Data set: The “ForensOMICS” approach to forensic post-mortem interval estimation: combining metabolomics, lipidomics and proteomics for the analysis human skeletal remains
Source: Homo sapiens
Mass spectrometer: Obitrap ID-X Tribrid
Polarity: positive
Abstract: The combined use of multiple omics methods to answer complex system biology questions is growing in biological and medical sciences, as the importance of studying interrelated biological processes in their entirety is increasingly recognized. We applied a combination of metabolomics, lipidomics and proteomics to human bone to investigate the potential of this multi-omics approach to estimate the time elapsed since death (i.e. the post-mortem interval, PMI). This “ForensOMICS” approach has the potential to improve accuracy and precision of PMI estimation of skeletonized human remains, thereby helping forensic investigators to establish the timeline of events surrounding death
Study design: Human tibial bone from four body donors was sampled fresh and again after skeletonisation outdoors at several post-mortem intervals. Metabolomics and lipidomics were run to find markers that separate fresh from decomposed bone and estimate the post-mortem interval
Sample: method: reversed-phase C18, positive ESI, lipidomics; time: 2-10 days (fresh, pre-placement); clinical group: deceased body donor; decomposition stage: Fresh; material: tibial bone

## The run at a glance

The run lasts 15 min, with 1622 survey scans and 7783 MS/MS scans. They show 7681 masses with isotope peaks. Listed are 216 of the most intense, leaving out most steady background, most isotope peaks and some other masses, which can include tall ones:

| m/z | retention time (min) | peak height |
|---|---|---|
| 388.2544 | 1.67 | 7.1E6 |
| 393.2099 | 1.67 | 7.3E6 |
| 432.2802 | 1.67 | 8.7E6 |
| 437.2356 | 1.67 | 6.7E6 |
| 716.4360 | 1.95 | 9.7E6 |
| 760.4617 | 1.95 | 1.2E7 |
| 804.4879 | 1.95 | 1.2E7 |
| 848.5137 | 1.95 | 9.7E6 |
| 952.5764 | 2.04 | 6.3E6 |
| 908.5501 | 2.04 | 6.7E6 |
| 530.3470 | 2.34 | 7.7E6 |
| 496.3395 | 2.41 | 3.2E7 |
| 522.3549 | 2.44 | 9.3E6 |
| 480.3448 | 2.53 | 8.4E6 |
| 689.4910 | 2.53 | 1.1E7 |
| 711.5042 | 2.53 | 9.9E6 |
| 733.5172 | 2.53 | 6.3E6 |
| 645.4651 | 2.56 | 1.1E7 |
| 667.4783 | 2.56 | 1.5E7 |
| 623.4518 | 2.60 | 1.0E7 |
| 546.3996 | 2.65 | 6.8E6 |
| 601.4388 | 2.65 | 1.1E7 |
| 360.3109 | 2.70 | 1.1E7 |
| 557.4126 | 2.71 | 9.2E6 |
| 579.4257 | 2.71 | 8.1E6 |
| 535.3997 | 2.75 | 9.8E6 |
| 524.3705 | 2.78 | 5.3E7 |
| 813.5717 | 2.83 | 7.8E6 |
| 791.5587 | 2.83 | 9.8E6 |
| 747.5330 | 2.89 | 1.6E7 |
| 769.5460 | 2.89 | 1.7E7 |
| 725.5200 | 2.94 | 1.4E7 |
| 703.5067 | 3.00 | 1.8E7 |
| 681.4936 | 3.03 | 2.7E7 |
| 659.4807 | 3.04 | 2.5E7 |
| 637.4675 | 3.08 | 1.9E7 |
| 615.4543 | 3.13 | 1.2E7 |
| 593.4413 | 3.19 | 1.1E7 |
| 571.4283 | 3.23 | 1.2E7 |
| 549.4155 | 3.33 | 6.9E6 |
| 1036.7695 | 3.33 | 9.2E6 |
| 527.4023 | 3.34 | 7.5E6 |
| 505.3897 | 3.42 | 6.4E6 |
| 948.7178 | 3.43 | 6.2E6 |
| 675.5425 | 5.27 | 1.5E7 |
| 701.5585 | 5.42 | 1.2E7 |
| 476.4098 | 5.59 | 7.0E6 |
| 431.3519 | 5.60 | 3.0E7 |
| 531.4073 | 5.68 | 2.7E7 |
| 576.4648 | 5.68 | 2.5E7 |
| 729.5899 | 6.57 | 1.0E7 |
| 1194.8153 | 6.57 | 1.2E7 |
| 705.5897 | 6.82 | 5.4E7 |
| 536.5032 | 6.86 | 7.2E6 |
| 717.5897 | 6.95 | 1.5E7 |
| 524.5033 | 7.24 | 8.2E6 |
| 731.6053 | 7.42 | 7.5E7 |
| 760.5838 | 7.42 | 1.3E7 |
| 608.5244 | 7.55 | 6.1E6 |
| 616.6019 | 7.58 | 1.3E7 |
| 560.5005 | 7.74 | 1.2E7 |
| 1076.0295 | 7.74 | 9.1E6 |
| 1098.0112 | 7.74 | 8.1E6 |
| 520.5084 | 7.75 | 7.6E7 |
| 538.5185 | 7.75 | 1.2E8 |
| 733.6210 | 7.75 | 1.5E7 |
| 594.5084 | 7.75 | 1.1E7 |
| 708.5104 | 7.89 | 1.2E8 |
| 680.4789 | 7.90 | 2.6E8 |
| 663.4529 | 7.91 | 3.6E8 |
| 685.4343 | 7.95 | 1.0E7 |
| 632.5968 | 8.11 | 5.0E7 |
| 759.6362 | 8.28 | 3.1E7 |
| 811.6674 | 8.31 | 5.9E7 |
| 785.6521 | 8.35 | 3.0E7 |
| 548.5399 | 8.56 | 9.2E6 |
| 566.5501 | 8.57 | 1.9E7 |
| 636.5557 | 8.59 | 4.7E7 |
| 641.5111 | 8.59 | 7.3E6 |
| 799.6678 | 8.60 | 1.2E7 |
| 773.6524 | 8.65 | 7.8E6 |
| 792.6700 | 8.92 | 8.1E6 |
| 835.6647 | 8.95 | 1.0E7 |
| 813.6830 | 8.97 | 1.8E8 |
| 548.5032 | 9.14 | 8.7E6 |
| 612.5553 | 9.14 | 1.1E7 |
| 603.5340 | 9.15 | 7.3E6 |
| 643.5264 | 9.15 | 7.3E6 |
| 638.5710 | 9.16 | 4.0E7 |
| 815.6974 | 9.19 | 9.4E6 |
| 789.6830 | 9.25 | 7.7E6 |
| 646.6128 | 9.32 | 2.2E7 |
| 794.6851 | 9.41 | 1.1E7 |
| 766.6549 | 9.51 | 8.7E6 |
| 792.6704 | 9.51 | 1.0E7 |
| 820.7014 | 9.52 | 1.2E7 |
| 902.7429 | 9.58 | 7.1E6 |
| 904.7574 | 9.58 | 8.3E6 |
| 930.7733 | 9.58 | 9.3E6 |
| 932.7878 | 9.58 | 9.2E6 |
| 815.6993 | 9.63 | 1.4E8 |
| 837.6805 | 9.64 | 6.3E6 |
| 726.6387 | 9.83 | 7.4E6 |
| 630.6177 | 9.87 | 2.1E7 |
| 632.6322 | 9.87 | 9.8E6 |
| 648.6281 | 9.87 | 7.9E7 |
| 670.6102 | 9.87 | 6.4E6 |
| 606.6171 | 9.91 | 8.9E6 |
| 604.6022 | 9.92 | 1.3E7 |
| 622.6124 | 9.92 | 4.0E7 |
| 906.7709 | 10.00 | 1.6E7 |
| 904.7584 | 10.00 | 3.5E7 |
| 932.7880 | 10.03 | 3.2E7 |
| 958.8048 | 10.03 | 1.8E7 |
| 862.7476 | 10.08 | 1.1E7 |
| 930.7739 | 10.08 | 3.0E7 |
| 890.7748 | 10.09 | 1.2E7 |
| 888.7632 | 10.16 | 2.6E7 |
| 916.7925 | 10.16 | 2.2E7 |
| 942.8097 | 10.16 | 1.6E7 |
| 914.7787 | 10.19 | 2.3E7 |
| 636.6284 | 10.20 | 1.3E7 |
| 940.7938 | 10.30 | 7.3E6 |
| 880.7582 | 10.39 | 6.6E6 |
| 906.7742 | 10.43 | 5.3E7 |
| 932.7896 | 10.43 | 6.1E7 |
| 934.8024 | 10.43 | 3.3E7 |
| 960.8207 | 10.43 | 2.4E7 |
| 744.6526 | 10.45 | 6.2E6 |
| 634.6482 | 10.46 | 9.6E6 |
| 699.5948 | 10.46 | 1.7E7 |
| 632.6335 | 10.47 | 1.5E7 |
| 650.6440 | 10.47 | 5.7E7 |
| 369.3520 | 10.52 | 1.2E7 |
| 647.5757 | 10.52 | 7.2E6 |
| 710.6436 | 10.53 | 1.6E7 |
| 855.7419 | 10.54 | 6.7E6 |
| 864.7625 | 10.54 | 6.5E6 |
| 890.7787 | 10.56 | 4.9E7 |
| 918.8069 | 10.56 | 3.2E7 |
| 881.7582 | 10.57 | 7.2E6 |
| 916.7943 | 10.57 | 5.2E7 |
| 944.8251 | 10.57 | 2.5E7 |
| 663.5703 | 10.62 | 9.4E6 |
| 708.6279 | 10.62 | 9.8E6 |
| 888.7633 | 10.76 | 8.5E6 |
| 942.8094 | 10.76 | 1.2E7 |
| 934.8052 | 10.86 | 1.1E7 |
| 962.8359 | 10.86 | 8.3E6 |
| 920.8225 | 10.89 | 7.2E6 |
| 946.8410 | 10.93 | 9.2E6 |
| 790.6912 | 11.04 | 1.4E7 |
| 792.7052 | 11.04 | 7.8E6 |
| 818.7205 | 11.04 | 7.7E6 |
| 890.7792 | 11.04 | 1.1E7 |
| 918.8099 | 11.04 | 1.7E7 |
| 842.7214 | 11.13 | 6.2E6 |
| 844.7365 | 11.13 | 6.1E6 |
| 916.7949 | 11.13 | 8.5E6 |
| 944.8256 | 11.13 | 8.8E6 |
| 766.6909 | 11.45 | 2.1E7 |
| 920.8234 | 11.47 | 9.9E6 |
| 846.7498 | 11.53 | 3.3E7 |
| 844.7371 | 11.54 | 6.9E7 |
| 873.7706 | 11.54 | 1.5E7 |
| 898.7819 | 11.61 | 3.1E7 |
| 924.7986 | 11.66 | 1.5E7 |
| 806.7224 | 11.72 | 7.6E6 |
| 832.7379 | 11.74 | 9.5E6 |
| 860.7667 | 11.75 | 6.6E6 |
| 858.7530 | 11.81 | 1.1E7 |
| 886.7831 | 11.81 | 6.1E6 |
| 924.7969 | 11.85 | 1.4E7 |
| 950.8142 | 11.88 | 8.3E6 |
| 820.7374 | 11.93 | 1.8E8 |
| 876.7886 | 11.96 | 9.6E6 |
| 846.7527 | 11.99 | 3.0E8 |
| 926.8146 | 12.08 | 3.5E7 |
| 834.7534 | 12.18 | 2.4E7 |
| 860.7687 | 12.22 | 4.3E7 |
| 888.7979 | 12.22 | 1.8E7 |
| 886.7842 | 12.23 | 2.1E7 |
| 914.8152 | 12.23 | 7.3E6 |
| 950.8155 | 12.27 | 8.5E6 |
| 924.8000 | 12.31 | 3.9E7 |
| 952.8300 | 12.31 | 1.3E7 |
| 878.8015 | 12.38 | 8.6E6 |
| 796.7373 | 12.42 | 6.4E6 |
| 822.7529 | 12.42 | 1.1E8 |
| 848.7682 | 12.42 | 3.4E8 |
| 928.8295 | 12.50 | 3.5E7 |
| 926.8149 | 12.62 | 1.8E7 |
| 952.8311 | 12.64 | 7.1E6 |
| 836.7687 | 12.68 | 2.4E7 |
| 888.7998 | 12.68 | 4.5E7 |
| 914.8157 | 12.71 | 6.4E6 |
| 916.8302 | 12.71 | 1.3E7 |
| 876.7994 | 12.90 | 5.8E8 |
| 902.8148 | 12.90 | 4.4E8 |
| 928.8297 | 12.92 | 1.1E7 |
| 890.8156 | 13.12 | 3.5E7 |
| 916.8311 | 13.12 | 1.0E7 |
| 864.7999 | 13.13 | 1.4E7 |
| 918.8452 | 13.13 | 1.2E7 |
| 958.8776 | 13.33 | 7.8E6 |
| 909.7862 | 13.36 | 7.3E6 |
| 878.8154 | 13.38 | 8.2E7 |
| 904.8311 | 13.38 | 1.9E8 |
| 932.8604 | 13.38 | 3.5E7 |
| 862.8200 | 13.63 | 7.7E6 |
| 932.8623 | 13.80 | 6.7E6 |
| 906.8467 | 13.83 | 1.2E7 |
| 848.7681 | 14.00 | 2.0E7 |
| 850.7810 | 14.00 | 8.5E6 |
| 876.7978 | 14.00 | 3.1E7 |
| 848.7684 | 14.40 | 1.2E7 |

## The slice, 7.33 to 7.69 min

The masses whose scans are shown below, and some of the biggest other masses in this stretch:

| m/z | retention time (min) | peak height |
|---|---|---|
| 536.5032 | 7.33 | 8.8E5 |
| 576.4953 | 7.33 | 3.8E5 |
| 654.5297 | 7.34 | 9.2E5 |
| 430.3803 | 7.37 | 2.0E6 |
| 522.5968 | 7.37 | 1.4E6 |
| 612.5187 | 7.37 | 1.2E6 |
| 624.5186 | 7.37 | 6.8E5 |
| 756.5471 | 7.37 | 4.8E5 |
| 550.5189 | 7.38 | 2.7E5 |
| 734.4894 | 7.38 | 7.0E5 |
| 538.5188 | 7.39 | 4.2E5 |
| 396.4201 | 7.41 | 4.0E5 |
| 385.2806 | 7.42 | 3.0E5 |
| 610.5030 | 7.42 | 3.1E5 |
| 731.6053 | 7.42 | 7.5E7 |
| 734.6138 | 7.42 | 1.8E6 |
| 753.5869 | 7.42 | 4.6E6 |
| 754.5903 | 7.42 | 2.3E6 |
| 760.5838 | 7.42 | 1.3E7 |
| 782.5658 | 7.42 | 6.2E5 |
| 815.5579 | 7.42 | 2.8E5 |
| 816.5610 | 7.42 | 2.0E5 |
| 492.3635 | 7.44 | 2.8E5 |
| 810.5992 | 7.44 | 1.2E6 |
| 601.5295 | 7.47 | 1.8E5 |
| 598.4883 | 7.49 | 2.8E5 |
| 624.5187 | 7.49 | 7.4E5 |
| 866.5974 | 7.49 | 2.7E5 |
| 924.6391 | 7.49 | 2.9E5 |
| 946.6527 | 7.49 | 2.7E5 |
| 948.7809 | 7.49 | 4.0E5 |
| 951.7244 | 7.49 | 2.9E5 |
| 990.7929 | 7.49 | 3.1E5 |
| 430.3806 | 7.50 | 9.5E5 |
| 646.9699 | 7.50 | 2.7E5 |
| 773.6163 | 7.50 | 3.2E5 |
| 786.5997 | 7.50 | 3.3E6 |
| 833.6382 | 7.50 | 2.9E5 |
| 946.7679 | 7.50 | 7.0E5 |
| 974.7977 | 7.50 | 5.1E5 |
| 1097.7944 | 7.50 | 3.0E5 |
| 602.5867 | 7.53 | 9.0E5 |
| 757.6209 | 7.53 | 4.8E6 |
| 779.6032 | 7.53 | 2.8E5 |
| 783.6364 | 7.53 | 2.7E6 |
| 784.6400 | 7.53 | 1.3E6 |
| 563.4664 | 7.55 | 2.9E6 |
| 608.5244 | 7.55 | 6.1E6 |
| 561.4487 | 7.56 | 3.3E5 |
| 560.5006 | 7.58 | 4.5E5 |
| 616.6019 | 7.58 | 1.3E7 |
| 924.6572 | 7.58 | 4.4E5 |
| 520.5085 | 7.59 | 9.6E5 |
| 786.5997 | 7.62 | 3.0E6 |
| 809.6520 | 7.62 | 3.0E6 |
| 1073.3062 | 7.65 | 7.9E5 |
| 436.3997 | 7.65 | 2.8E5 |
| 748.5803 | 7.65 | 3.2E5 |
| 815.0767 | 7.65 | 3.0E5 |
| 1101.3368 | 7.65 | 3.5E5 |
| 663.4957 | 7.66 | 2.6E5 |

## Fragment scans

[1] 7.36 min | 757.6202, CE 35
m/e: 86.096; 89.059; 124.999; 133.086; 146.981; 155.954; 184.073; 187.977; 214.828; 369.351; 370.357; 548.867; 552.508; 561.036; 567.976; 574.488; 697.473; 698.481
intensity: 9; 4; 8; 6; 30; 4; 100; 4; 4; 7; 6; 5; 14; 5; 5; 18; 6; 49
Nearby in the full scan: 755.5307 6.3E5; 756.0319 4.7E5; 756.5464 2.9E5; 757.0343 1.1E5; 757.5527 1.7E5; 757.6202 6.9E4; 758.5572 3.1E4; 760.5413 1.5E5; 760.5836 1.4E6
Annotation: [M+H]+ of SM 38:2;O2, C43H85N2O6P. The spectrum may be mixed.

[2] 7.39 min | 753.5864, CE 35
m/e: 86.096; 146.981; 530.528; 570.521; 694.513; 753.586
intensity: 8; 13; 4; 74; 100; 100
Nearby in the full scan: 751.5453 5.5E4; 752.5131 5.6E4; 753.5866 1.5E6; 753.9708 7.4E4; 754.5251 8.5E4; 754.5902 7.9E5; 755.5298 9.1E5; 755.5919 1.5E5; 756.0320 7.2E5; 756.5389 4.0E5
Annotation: [M+Na]+ of SM 36:1;O2, C41H83N2O6P. Estimated probability 0.98.
Annotated peaks: 86.096 = C5H12N+; 146.981 = C2H5NaO4P+; 530.528 = C36H68NO+; 694.513 = C38H74NNaO6P+ loss of C3H9N; 753.586 = C41H83N2NaO6P+ (precursor)

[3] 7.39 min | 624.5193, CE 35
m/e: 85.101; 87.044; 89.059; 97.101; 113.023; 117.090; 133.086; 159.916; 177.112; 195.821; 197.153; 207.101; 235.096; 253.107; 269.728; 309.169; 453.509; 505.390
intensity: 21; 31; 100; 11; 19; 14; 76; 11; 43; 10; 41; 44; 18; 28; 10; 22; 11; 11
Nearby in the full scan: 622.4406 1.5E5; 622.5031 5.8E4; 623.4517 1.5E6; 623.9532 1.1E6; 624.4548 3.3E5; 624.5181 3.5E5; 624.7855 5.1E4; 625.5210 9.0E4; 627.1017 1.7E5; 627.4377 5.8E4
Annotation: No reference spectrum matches. No formula scored well. By mass alone: 117.090 C6H13O2+, 113.023 C5H5O3+, 97.101 C7H13+, 89.059 C4H9O2+, 87.044 C4H7O2+, 85.101 C6H13+. Possible markers: 89.059 (polyethylene glycol unit). The spectrum may be mixed.

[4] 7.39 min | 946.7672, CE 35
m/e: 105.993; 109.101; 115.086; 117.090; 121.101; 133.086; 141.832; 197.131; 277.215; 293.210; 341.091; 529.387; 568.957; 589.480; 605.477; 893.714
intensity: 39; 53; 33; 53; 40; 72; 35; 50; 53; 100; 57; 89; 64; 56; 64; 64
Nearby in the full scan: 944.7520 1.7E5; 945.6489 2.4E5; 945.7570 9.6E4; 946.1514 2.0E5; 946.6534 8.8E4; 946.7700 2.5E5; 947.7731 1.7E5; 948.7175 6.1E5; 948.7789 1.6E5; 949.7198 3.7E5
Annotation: Ion formula probably C57H104NO9+. This scan alone may not settle the call. Estimated probability 0.70. The spectrum may be mixed.
Annotated peaks: 109.101 = C8H13+; 117.090 = C6H13O2+; 121.101 = C9H13+; 197.131 = C15H17+; 277.215 = C18H29O2+; 293.210 = C18H29O3+; 529.387 = C33H53O5+; 589.480 = C37H65O5+; 605.477 = C37H65O6+

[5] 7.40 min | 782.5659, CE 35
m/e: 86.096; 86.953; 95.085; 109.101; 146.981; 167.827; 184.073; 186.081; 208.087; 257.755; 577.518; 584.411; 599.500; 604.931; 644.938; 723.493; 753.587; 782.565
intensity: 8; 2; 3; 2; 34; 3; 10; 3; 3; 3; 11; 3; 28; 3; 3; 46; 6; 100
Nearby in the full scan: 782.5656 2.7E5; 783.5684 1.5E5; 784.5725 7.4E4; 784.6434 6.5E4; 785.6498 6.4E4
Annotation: Likely the lipid PC 34:1 (C42H82NO8P, [M+Na]+). Estimated probability 0.77.
Annotated peaks: 86.096 = C5H12N+; 95.085 = C7H11+; 109.101 = C8H13+; 146.981 = C2H5NaO4P+; 577.518 = C37H69O4+; 723.493 = C39H73NaO8P+ loss of C3H9N; 782.565 = C42H82NNaO8P+ (precursor)

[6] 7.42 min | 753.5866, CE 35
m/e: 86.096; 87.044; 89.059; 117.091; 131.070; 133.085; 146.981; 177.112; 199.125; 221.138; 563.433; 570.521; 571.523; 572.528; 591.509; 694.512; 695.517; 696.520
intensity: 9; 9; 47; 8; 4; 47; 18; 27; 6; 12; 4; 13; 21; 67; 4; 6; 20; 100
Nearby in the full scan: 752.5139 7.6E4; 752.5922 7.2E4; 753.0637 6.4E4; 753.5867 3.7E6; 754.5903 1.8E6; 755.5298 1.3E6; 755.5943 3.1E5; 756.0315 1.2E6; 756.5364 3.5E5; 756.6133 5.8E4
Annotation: Composition C41H83N2NaO6P+; not identified further. This ion alone may not settle the call. Estimated probability 0.98.
Annotated peaks: 86.096 = C5H12N+; 87.044 = C4H7O2+; 117.091 = C6H13O2+; 146.981 = C2H5NaO4P+; 694.512 = C38H74NNaO6P+ loss of C3H9N

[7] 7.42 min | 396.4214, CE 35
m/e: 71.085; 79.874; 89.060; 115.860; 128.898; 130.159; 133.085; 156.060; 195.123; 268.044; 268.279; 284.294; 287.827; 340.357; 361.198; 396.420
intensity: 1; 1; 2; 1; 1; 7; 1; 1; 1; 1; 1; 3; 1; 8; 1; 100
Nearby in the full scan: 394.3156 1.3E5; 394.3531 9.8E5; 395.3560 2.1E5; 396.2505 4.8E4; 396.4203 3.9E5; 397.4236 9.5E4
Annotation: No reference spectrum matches. No formula scored well. By mass alone: 130.159 C8H20N+, 89.060 C4H9O2+, 71.085 C5H11+. Possible markers: 89.060 (polyethylene glycol unit).

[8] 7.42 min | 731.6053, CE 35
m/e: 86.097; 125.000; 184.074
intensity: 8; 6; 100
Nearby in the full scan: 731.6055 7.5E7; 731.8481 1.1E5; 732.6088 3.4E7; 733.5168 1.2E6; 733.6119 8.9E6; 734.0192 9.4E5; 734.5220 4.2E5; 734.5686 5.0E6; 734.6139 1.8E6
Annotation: Appears at about the same time as scan 2, and together they fit one molecule, C41H83N2O6P, as [M+Na]+ there and [M+H]+ here. The ion is then C41H84N2O6P+.
Annotated peaks: 86.097 = C5H12N+; 125.000 = C2H6O4P+

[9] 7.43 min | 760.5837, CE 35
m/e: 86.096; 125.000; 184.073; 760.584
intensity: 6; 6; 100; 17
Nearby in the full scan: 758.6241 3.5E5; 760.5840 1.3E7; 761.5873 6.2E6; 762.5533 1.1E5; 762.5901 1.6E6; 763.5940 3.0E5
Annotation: Comes out with scan 5, and the two masses fit one molecule, C42H82NO8P, as [M+Na]+ there and [M+H]+ here. The ion is then C42H83NO8P+.
Annotated peaks: 86.096 = C5H12N+; 125.000 = C2H6O4P+; 184.073 = C5H15NO4P+; 760.584 = C42H83NO8P+ (precursor)

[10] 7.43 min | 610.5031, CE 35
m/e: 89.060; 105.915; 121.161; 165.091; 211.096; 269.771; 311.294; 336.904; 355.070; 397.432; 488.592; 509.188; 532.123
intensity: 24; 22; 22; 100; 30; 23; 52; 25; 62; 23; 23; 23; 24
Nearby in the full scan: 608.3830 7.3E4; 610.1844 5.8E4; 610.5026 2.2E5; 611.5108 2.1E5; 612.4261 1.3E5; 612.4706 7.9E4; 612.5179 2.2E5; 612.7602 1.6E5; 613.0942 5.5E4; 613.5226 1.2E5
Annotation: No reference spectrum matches. No formula scored well. By mass alone: 165.091 C10H13O2+, 89.060 C4H9O2+. Possible markers: 89.060 (polyethylene glycol unit).

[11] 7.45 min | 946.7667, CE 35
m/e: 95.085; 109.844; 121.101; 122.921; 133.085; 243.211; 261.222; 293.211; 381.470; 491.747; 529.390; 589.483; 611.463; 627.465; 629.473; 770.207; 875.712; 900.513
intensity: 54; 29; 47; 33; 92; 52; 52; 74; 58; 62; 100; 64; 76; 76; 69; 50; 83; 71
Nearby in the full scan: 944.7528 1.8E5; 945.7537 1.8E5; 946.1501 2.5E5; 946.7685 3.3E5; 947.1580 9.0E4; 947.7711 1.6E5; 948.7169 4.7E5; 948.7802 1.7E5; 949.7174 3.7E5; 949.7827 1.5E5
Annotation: Ion formula probably C57H104NO9+. This scan alone may not settle the call. The spectrum may be mixed.

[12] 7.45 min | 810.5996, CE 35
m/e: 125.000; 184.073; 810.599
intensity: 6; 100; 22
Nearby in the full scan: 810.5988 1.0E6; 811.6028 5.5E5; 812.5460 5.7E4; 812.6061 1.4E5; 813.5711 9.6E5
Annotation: C46H85NO8P+; most likely C46H84NO8P as [M+H]+. No structure assigned. Estimated probability 0.93. Class: Glycerophospholipids.
Annotated peaks: 125.000 = C2H6O4P+; 184.073 = C5H15NO4P+; 810.599 = C46H85NO8P+ (precursor)

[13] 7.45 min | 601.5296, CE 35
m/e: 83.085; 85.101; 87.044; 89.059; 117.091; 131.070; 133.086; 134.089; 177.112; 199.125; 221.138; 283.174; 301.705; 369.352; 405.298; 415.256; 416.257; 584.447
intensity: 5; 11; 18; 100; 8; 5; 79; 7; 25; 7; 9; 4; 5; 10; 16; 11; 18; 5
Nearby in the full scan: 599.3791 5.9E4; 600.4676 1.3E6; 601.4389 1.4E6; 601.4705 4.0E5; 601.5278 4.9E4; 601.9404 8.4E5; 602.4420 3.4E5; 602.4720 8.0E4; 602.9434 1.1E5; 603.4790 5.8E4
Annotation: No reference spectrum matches. No formula scored well. By mass alone: 117.091 C6H13O2+, 89.059 C4H9O2+, 87.044 C4H7O2+, 85.101 C6H13+, 83.085 C6H11+. Possible markers: 89.059 (polyethylene glycol unit). The spectrum may be mixed.

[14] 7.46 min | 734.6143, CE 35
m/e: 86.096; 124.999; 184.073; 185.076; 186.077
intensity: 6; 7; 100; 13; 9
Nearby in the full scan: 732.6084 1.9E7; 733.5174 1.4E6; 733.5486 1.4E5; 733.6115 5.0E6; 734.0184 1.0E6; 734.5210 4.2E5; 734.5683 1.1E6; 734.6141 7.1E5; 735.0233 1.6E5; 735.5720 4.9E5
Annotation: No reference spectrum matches. Candidate ion formulas, none certain: C40H85N3O6P+, score 0.41. By mass alone: 86.096 C5H12N+. The spectrum may be mixed.

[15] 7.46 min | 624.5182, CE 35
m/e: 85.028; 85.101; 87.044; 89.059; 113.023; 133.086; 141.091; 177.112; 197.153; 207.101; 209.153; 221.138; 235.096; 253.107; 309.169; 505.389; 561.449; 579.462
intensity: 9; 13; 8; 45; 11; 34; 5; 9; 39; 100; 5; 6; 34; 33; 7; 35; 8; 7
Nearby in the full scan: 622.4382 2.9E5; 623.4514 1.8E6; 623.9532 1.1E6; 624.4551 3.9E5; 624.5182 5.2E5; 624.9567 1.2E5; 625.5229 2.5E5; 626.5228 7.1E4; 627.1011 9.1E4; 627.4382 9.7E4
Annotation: Ion formula probably C37H70NO6+. This spectrum alone may not be enough to confirm it. Estimated probability 0.69. The spectrum may be mixed.
Annotated peaks: 85.028 = C4H5O2+; 85.101 = C6H13+; 87.044 = C4H7O2+; 113.023 = C5H5O3+; 141.091 = C8H13O2+; 197.153 = C12H21O2+; 207.101 = C12H15O3+; 209.153 = C13H21O2+; 235.096 = C13H15O4+; 253.107 = C13H17O5+; 309.169 = C17H25O5+; 561.449 = C35H61O5+; 579.462 = C35H63O6+ loss of C2H7N

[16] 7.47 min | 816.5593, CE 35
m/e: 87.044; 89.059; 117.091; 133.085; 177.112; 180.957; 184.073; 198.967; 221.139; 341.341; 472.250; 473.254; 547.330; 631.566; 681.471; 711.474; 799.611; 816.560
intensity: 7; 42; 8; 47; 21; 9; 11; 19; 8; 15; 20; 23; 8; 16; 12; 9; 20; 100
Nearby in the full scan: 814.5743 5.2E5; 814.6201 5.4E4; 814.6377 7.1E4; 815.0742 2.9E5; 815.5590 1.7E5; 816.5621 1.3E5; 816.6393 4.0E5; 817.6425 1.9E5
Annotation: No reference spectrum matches. No formula scored well. By mass alone: 117.091 C6H13O2+, 89.059 C4H9O2+, 87.044 C4H7O2+. Possible markers: 89.059 (polyethylene glycol unit). The spectrum may be mixed.

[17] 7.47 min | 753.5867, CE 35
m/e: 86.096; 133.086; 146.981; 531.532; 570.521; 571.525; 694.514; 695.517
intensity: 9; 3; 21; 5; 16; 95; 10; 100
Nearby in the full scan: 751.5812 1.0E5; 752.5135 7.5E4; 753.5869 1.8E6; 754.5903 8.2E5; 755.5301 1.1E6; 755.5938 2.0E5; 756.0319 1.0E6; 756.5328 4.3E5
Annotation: Ion formula probably C41H83N2NaO6P+. Estimated probability 0.85.
Annotated peaks: 86.096 = C5H12N+; 146.981 = C2H5NaO4P+; 694.514 = C38H74NNaO6P+ loss of C3H9N

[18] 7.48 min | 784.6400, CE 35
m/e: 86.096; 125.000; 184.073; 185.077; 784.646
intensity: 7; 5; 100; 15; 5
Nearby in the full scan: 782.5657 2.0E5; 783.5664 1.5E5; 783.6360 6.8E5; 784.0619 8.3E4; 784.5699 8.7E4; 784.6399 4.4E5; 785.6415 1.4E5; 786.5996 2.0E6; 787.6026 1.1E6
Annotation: Likely the lipid SM 40:3;O2 (C45H87N2O6P, [M+H]+). What was isolated is the M+1 isotope of that ion. Estimated probability 0.90.

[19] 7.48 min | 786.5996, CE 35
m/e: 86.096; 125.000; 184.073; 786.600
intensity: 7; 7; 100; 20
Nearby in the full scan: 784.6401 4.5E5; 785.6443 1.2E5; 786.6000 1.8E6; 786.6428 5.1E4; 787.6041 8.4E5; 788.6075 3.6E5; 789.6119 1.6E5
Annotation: Composition C44H85NO8P+; not identified further. Estimated probability 1.00.
Annotated peaks: 86.096 = C5H12N+; 125.000 = C2H6O4P+; 184.073 = C5H15NO4P+; 786.600 = C44H85NO8P+ (precursor)

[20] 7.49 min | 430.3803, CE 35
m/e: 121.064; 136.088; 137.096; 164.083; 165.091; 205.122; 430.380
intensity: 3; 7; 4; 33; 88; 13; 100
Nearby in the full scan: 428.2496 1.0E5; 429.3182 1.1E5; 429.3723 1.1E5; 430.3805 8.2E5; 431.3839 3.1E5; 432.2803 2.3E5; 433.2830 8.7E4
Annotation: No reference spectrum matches. Candidate ion formulas, none certain: C25H53NO2P+, score 0.26. By mass alone: 165.091 C10H13O2+.

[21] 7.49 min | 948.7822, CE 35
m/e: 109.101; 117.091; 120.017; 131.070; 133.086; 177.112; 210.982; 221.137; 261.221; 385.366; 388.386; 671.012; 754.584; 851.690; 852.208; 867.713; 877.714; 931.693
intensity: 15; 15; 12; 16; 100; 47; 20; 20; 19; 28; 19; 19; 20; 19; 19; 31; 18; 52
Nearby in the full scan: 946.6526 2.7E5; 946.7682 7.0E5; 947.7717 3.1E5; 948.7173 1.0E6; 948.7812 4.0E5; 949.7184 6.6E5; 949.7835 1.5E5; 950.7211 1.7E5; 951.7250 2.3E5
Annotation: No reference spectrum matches. No formula scored well. By mass alone: 131.070 C6H11O3+, 117.091 C6H13O2+, 109.101 C8H13+. The spectrum may be mixed.

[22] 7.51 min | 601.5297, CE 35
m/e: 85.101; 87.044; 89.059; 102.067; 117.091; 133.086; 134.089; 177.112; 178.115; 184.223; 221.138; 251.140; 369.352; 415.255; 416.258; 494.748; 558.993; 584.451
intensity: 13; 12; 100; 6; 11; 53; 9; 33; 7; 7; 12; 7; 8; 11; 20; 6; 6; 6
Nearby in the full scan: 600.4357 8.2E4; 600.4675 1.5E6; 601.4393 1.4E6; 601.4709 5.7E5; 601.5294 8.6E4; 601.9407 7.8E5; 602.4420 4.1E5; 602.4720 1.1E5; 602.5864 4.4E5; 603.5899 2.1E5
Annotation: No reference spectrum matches. No formula scored well. By mass alone: 117.091 C6H13O2+, 89.059 C4H9O2+, 87.044 C4H7O2+, 85.101 C6H13+. Possible markers: 89.059 (polyethylene glycol unit). The spectrum may be mixed.

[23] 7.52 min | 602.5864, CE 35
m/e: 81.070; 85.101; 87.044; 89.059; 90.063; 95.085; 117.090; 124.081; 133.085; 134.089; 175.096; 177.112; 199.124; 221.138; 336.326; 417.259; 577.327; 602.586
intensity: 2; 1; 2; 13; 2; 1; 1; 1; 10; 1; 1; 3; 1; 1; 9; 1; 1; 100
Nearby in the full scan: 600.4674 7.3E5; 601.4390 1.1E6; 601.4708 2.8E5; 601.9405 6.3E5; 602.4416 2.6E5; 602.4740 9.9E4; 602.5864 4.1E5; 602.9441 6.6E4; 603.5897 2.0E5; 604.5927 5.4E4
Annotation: Ion formula probably C40H76NO2+. This spectrum alone may not be enough to confirm it. Estimated probability 0.78. The spectrum may be mixed.
Annotated peaks: 81.070 = C6H9+; 85.101 = C6H13+; 87.044 = C4H7O2+; 95.085 = C7H11+; 117.090 = C6H13O2+; 336.326 = C22H42NO+; 602.586 = C40H76NO2+ (precursor)

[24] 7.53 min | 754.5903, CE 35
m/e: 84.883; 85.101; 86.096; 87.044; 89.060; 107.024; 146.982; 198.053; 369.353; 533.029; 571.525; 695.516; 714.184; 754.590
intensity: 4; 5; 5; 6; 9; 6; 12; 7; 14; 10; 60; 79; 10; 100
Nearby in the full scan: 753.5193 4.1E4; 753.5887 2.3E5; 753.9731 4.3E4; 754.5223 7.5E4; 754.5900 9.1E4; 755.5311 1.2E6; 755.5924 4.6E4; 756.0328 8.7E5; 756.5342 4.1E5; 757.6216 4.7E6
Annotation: Ion formula probably C41H83N2NaO6P+. What was isolated is the M+1 isotope of that ion. The spectrum may be mixed.

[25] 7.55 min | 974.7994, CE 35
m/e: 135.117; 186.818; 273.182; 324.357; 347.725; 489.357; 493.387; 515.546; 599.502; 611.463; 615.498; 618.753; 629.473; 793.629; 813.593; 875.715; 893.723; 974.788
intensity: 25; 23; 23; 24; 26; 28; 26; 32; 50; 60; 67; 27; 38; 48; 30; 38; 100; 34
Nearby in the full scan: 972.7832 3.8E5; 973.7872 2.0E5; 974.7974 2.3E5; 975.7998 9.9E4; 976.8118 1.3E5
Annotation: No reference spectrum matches. No formula scored well. By mass alone: 135.117 C10H15+.

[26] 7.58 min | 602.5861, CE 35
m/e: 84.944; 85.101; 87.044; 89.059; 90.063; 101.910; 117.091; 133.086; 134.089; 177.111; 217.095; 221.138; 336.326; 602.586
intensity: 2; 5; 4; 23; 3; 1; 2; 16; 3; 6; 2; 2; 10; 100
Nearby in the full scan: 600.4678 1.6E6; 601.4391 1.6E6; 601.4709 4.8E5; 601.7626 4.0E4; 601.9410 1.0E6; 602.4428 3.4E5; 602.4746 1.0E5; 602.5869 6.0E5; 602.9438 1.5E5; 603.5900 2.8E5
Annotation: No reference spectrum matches. No formula scored well. By mass alone: 117.091 C6H13O2+, 89.059 C4H9O2+, 87.044 C4H7O2+, 85.101 C6H13+. Possible markers: 89.059 (polyethylene glycol unit). The spectrum may be mixed.

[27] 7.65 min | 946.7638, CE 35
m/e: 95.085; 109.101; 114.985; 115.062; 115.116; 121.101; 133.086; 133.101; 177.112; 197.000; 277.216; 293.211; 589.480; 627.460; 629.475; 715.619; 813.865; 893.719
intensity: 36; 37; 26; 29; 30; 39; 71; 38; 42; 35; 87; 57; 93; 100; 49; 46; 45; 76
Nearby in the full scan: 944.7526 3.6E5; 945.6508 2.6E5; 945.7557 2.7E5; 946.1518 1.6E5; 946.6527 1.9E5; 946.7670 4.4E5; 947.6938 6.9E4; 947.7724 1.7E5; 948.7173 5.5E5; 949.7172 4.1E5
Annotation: Ion formula probably C57H102NO9+. What was isolated is the M+2 isotope of that ion. Estimated probability 0.71.

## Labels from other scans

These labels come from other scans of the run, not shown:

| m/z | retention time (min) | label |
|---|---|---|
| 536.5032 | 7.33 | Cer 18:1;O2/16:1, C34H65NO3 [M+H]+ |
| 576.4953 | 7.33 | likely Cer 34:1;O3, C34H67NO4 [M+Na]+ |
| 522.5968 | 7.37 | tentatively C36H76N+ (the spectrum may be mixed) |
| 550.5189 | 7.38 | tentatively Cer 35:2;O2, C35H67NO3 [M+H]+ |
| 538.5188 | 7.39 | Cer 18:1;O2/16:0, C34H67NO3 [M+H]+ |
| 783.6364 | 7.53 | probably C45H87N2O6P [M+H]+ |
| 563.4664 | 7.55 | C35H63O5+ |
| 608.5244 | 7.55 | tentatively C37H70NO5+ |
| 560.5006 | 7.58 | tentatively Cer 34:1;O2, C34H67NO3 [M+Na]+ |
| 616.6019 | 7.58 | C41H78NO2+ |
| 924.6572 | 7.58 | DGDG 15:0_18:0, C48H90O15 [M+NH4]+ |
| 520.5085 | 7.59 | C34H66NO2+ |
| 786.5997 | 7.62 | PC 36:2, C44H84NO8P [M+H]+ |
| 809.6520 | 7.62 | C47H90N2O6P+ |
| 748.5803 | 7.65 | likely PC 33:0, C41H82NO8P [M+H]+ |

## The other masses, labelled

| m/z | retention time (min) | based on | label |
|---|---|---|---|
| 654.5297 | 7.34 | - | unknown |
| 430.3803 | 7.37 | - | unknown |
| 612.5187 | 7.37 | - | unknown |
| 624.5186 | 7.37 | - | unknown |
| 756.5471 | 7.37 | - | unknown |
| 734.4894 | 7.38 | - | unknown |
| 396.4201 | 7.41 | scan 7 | unknown |
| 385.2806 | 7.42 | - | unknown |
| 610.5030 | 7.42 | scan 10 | unknown |
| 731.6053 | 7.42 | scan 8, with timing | probably [M+H]+ of the molecule that gives 753.5869 (SM 36:1;O2) |
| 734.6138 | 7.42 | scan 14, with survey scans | probably an isotope peak of 731.6053 |
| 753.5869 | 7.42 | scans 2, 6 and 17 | SM 36:1;O2, C41H83N2O6P [M+Na]+ |
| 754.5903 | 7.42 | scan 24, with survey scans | probably an isotope peak of 753.5869 |
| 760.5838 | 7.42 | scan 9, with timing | probably [M+H]+ of the molecule that gives 782.5658 (likely PC 34:1) |
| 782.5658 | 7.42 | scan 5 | likely PC 34:1, C42H82NO8P [M+Na]+ |
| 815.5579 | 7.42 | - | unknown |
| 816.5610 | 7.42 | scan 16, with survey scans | probably an isotope peak of 815.5579 |
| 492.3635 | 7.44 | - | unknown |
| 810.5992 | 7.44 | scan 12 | probably C46H84NO8P [M+H]+ |
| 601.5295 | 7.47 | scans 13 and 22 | unknown |
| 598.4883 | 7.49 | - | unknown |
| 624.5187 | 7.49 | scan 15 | tentatively C37H70NO6+ (the spectrum may be mixed) |
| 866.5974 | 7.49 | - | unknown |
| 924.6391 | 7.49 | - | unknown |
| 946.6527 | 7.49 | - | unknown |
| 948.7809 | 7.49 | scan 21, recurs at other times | unknown (perhaps background, or a peak's tail) |
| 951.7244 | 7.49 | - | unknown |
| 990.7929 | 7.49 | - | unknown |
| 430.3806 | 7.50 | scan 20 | unknown |
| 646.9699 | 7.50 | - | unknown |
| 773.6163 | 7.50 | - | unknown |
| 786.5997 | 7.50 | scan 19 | C44H85NO8P+ |
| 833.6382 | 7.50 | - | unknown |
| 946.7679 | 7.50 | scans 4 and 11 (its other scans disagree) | tentatively C57H104NO9+ (the spectrum may be mixed) |
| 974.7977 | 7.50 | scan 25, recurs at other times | unknown (perhaps background, or a peak's tail) |
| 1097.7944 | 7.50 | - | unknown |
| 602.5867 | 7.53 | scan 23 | tentatively C40H76NO2+ (the spectrum may be mixed) |
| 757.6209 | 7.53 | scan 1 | likely SM 38:2;O2, C43H85N2O6P [M+H]+ (the spectrum may be mixed) |
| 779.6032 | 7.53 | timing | probably [M+Na]+ of the molecule that gives 757.6209 (likely SM 38:2;O2) |
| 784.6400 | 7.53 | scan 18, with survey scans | probably an isotope peak of 783.6364 |
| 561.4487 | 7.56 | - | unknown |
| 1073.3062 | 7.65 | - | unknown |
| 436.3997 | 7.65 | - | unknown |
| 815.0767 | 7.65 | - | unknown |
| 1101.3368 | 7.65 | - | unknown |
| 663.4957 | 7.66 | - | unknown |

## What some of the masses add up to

- At 7.42 min, 2 masses probably come from one molecule, SM 36:1;O2 (C41H83N2O6P): 753.5869 [M+Na]+ and 731.6053 [M+H]+.
- At 7.42 min, 2 masses probably come from one molecule, likely PC 34:1 (C42H82NO8P): 782.5658 [M+Na]+ and 760.5838 [M+H]+.
- At 7.53 min, 2 masses probably come from one molecule, likely SM 38:2;O2 (C43H85N2O6P): 757.6209 [M+H]+ and 779.6032 [M+Na]+.